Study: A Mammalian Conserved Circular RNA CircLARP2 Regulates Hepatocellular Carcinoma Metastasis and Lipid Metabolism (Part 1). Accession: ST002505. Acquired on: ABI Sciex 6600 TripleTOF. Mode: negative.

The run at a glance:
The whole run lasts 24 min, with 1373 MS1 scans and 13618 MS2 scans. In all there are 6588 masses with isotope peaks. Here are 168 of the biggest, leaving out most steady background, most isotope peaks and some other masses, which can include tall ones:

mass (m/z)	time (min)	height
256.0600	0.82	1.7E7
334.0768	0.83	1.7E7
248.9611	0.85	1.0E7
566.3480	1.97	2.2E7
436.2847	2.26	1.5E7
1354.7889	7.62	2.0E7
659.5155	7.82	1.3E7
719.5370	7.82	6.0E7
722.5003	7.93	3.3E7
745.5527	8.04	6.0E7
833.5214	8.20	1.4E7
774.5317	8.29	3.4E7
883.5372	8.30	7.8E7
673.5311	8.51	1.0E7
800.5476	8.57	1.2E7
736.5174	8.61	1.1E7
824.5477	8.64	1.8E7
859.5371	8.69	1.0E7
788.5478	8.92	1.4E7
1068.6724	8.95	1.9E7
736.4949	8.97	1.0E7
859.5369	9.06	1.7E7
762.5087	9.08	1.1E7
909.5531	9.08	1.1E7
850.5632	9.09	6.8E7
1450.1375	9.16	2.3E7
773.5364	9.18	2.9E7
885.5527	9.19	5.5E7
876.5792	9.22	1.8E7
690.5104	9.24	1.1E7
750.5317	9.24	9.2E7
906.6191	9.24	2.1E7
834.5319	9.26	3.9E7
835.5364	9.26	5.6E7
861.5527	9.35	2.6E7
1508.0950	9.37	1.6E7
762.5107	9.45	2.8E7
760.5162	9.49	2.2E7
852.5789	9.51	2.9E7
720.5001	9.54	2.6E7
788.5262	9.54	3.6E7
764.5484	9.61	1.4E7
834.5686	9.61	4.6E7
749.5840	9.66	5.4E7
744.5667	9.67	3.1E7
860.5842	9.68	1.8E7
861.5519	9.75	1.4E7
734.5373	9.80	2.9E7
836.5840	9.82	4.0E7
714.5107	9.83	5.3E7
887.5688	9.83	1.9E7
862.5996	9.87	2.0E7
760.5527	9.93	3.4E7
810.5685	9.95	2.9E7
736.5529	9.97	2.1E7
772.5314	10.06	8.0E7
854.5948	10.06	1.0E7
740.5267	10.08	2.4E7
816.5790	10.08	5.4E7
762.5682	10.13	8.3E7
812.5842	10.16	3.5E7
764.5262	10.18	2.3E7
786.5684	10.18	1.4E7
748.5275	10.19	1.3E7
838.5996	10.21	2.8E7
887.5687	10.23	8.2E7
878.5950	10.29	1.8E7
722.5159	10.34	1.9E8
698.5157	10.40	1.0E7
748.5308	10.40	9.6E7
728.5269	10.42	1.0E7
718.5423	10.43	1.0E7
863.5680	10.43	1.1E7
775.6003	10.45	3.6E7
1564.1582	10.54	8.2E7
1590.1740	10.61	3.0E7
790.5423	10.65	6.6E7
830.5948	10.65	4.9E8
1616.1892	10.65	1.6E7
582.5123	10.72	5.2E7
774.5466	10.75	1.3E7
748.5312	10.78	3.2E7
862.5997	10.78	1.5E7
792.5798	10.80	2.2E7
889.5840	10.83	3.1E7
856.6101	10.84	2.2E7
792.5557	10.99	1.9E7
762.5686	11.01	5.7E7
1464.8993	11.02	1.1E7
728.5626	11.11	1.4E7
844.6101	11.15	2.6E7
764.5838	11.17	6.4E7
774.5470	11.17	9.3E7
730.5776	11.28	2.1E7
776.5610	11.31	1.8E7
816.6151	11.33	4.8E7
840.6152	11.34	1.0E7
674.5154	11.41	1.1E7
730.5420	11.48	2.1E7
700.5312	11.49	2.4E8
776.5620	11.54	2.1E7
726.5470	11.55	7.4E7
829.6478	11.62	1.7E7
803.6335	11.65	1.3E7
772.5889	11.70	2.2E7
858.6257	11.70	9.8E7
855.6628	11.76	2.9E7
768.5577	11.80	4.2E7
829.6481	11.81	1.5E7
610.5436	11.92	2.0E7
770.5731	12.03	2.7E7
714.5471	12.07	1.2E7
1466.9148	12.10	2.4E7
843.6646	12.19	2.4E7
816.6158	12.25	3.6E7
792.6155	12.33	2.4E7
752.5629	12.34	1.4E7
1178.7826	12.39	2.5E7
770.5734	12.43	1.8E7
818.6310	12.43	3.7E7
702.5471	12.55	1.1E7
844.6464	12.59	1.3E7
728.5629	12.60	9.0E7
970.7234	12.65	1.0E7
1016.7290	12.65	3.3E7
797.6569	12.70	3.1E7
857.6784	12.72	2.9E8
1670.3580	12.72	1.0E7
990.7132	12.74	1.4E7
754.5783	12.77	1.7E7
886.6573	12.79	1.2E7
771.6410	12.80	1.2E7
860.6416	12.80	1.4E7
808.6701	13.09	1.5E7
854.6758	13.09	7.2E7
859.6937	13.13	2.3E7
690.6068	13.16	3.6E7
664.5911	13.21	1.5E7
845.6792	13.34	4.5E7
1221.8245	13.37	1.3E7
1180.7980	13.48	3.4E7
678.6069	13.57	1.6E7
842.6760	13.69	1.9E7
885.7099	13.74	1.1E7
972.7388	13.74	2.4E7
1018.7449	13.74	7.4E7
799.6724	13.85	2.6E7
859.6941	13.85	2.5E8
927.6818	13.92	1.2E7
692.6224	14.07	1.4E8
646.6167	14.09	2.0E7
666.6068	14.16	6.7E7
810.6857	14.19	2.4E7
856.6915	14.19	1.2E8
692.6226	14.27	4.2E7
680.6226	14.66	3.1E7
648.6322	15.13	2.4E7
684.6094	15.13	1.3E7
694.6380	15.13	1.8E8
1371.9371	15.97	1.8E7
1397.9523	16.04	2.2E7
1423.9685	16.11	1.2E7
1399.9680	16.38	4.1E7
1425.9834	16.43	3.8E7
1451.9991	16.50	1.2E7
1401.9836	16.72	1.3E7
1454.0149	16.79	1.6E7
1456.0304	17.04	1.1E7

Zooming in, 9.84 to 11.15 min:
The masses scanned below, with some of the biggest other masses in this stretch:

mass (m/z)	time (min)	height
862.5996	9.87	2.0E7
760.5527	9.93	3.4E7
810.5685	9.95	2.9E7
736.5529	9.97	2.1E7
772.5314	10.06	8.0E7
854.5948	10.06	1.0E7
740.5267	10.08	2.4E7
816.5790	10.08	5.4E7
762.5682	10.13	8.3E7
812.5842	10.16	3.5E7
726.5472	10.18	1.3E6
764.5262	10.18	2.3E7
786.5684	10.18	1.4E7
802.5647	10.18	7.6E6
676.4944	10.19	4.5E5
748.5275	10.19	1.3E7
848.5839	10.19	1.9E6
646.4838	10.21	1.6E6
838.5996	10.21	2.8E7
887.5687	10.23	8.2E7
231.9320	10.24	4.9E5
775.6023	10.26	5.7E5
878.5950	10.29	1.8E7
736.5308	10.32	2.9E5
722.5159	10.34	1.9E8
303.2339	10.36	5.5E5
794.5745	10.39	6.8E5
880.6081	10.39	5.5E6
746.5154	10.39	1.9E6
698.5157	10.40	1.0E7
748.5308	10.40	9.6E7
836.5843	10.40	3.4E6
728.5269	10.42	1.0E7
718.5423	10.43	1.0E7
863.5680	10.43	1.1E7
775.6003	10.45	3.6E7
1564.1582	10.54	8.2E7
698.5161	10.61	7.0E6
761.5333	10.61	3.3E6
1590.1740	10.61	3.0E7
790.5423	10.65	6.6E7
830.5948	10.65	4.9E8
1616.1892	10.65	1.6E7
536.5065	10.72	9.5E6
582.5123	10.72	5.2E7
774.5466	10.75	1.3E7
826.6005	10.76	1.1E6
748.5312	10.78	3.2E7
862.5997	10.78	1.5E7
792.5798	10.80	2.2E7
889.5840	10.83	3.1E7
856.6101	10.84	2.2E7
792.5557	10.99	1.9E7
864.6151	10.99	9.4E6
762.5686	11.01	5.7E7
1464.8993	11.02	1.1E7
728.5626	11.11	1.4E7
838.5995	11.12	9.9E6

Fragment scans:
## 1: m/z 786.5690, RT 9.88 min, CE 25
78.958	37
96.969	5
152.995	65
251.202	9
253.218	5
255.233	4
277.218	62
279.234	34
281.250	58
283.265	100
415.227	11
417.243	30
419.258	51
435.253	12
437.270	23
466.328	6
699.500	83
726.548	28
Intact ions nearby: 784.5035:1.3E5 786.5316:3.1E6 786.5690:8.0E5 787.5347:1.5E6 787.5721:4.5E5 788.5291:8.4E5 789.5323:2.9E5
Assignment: Ion formula probably C43H81NO9P-. The spectrum may be mixed.

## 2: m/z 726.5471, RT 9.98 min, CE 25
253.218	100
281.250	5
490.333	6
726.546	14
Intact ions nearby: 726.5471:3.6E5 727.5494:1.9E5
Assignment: Comes out with scan 1, and together they fit one molecule, C41H78NO7P, as [M+CH3COO]- there and [M-H]- here. The ion is then C41H77NO7P-.

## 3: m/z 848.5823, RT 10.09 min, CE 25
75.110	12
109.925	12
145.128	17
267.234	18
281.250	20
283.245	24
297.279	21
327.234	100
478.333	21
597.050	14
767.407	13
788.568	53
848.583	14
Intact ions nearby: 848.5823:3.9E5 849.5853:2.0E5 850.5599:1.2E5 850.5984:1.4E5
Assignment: Ion formula C48H83NO9P-; adduct and structure open. A better scan would help confirm this.

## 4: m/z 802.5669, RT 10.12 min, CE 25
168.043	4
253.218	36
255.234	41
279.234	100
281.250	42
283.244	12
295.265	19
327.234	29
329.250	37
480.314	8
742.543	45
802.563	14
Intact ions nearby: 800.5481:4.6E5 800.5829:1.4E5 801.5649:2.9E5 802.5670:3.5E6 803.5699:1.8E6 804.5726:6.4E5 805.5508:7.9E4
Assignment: Ion formula probably C43H81NO10P-. Class: Glycerophospholipids.

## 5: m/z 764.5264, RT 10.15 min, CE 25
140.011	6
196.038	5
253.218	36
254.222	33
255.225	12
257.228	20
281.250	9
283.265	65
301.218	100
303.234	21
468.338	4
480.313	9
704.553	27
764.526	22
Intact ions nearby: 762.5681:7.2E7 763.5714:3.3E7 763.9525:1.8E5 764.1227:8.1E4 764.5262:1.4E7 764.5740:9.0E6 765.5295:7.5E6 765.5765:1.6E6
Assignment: The fragments point to phosphatidylethanolamine: PE 18:0_20:5, C43H76NO8P, [M-H]-.

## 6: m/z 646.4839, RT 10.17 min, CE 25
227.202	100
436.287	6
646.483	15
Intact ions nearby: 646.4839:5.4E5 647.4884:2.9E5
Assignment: Likely the lipid PE O-30:1 (C35H70NO7P, [M-H]-).

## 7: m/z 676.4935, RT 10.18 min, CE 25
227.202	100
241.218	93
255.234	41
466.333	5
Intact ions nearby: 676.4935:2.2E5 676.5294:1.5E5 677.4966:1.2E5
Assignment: Likely formula C36H72NO8P ([M-H]-, ion C36H71NO8P-). Class: Glycerophospholipids.
Chance of each structure for C36H72NO8P [M-H]-: CCCCCCCCCCCCCCC(=O)OC(COC(=O)CCCCCCCCCCCCC)COP(=O)(O)OCCN(C)C 0.13; CCCCCCCCCCCCCCC(=O)OCC(COP(=O)(O)OCCN(C)C)OC(=O)CCCCCCCCCCCCC 0.12; none of these 0.75

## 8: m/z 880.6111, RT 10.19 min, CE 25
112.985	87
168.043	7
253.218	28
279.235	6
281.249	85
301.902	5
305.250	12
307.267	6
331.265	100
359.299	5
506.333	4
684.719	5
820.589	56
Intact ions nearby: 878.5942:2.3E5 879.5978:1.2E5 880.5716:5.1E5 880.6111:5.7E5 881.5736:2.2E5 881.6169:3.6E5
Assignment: PC 18:1_22:4, C48H86NO8P, [M+HCOO]-; phosphatidylcholine by its class-specific fragments.

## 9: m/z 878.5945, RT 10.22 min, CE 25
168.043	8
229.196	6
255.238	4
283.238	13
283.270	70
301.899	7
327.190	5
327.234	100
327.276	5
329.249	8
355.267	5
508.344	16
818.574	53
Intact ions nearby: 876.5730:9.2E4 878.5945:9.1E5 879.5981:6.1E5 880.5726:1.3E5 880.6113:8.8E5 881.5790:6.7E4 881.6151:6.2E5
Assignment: Ion formula C49H85NO10P-; adduct and structure open. Class: Glycerophospholipids. A better scan would help confirm this.

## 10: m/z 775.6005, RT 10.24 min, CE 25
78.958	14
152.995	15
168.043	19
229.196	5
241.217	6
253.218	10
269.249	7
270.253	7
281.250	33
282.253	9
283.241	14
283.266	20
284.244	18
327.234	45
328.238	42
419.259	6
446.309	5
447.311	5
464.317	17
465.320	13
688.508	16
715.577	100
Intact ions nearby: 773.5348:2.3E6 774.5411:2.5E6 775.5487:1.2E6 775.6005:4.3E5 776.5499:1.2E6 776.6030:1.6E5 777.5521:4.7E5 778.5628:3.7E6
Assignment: Likely the lipid SM 36:1;O2 (C41H83N2O6P, [M+HCOO]-). A better scan would help confirm this. The spectrum may be mixed.

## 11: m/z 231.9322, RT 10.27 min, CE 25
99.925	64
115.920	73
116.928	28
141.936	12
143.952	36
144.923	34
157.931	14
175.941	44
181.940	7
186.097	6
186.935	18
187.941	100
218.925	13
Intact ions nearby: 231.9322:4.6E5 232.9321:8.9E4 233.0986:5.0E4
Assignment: Likely inorganic or metal-containing ion.

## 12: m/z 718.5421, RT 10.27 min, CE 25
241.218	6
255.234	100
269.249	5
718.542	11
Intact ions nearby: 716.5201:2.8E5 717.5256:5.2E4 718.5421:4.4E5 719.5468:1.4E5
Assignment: Likely the lipid PE 34:0 (C39H78NO8P, [M-H]-).

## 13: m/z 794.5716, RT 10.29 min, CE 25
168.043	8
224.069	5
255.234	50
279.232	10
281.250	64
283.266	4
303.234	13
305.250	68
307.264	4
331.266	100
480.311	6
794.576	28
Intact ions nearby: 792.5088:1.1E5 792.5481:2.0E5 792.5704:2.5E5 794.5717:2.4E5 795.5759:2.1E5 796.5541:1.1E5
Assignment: Likely formula C45H82NO8P ([M-H]-, ion C45H81NO8P-). Class: Glycerophospholipids.
Chance of each structure for C45H82NO8P [M-H]-: PE-NMe2(20:3(5Z,8Z,11Z)/18:1(11Z)), CCCCCCC=CCCCCCCCCCC(=O)OC(COC(=O)CCCC=CCC=CCC=CCCCCCCCC)COP(=O)(O)OCCN(C)C 0.20; PE-NMe2(18:1(11Z)/20:3(8Z,11Z,14Z)), CCCCCC=CCC=CCC=CCCCCCCC(=O)OC(COC(=O)CCCCCCCCCC=CCCCCCC)COP(=O)(O)OCCN(C)C 0.16; none of these 0.64

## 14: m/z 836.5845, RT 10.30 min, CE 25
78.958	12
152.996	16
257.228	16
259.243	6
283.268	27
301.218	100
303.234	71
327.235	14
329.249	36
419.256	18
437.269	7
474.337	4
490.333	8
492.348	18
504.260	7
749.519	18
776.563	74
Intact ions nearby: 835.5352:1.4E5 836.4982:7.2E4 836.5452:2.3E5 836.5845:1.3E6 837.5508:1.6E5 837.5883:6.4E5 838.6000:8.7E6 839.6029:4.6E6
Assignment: Tentatively the lipid PC O-38:6 (C46H82NO7P, [M+HCOO]-).

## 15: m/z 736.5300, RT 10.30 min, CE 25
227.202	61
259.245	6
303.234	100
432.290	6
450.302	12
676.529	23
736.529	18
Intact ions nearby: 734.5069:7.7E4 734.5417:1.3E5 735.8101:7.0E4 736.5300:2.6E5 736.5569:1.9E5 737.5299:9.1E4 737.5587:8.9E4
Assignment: Likely formula C42H76NO7P ([M-H]-, ion C42H75NO7P-). Class: Glycerophospholipids.

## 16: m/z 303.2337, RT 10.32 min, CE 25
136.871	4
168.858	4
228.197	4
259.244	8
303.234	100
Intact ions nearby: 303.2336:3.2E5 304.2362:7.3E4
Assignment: Comes out with scan 13, which has this ion among its fragments, so it may be a piece formed before the scan. Going by this scan only: Ion formula probably C20H31O2-. May be an in-source fragment.

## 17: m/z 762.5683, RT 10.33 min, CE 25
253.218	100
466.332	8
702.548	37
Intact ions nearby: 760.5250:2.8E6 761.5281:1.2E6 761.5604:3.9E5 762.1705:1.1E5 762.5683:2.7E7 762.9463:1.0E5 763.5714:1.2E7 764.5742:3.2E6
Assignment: Tentatively the lipid PC O-32:1 (C40H80NO7P, [M+HCOO]-).

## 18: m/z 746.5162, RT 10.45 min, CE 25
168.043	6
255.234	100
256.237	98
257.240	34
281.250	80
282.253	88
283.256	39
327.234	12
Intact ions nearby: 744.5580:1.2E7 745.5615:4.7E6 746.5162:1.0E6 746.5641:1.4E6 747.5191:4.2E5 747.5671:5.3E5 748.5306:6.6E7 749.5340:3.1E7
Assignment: Tentatively the lipid PE O-38:7 (C43H74NO7P, [M-H]-). The spectrum may be mixed.

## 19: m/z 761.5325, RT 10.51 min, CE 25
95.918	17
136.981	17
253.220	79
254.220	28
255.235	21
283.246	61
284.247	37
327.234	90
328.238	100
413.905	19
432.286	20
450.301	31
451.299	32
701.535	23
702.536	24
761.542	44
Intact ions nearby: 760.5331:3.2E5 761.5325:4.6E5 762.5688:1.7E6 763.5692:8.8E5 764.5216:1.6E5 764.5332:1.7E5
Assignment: Ion formula probably C44H75NO7P-. The selected precursor is its M+1 isotope peak.

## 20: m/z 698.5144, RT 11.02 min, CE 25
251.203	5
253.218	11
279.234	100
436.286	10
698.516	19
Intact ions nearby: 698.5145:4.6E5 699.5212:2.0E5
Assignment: Likely formula C39H74NO7P ([M-H]-, ion C39H73NO7P-). Class: Glycerophospholipids.

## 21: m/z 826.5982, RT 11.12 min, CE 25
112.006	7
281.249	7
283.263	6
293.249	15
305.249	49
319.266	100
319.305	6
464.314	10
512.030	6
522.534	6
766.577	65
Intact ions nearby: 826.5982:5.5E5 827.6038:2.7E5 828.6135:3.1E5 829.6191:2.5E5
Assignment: Ion formula C46H85NO9P-; adduct and structure open. Class: Glycerophospholipids.

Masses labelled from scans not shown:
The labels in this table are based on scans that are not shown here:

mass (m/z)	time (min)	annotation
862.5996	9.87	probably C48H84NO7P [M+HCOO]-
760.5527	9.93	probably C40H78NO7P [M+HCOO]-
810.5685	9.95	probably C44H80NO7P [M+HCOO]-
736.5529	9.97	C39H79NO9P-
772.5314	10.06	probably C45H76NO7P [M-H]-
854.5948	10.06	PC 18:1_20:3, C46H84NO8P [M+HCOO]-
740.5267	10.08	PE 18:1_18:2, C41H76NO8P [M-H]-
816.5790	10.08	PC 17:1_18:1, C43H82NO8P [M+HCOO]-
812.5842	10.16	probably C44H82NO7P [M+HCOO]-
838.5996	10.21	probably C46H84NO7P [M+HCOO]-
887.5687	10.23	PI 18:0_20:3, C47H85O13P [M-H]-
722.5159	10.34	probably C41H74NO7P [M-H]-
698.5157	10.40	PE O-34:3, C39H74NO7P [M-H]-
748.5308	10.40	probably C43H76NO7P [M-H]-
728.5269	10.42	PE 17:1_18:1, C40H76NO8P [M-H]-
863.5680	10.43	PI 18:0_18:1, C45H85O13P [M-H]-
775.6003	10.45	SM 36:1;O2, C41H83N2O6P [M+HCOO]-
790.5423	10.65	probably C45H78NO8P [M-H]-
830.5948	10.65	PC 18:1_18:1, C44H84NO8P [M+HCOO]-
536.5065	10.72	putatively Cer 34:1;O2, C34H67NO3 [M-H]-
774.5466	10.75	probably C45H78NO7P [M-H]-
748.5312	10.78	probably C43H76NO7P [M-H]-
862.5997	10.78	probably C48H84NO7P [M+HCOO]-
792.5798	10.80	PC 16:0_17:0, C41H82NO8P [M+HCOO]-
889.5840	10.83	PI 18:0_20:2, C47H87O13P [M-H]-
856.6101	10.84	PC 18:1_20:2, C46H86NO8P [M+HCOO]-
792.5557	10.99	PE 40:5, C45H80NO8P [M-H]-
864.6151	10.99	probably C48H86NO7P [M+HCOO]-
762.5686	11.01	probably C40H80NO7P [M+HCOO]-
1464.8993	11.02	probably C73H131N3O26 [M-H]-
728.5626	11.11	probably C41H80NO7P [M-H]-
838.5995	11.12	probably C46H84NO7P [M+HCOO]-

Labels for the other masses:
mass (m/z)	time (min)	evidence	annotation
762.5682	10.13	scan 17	tentatively PC O-32:1, C40H80NO7P [M+HCOO]-
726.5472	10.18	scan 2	probably C41H78NO7P [M-H]-
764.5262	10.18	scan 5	PE 18:0_20:5, C43H76NO8P [M-H]-
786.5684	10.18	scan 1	tentatively C43H81NO9P- (the spectrum may be mixed)
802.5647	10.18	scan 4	tentatively C43H81NO10P-
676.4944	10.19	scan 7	probably C36H72NO8P [M-H]-
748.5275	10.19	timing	probably [M+Na-2H]- of the molecule that gives 726.5472 (C41H78NO7P)
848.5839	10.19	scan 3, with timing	probably C48H83NO9P-, though it may just be [M-H+CH3COONa]- of the molecule that gives 812.5842 (C44H82NO7P)
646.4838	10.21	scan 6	likely PE O-30:1, C35H70NO7P [M-H]-
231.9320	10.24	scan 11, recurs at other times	probably an inorganic or metal-containing ion (perhaps background, or a peak's tail)
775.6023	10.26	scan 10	likely SM 36:1;O2, C41H83N2O6P [M+HCOO]- (the spectrum may be mixed)
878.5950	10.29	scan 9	probably C49H85NO10P-
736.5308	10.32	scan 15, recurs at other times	probably C42H76NO7P [M-H]- (perhaps background, or a peak's tail)
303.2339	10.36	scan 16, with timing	C20H31O2-, probably an in-source fragment of the molecule that gives 794.5745 (C45H82NO8P)
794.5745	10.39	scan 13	probably C45H82NO8P [M-H]-
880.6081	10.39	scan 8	PC 18:1_22:4, C48H86NO8P [M+HCOO]-
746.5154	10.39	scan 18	tentatively PE O-38:7, C43H74NO7P [M-H]- (the spectrum may be mixed)
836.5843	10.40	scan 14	tentatively PC O-38:6, C46H82NO7P [M+HCOO]-
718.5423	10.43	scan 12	likely PE 34:0, C39H78NO8P [M-H]-
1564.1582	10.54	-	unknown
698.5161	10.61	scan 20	probably C39H74NO7P [M-H]-
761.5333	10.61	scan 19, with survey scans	probably an isotope peak of 760.5320
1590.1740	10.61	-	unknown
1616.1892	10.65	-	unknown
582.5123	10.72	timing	probably [M+HCOO]- of the molecule that gives 536.5065 (putatively Cer 34:1;O2)
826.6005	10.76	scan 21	C46H85NO9P-

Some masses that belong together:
- At 10.18 min, 2 masses probably come from one molecule, C41H78NO7P: 726.5472 [M-H]- and 748.5275 [M+Na-2H]-.
- At 10.39 min, 2 masses probably come from one molecule, C45H82NO8P: 794.5745 [M-H]- and 303.2339 fragment.
- At 10.72 min, 2 masses probably come from one molecule, putatively Cer 34:1;O2 (C34H67NO3): 536.5065 [M-H]- and 582.5123 [M+HCOO]-.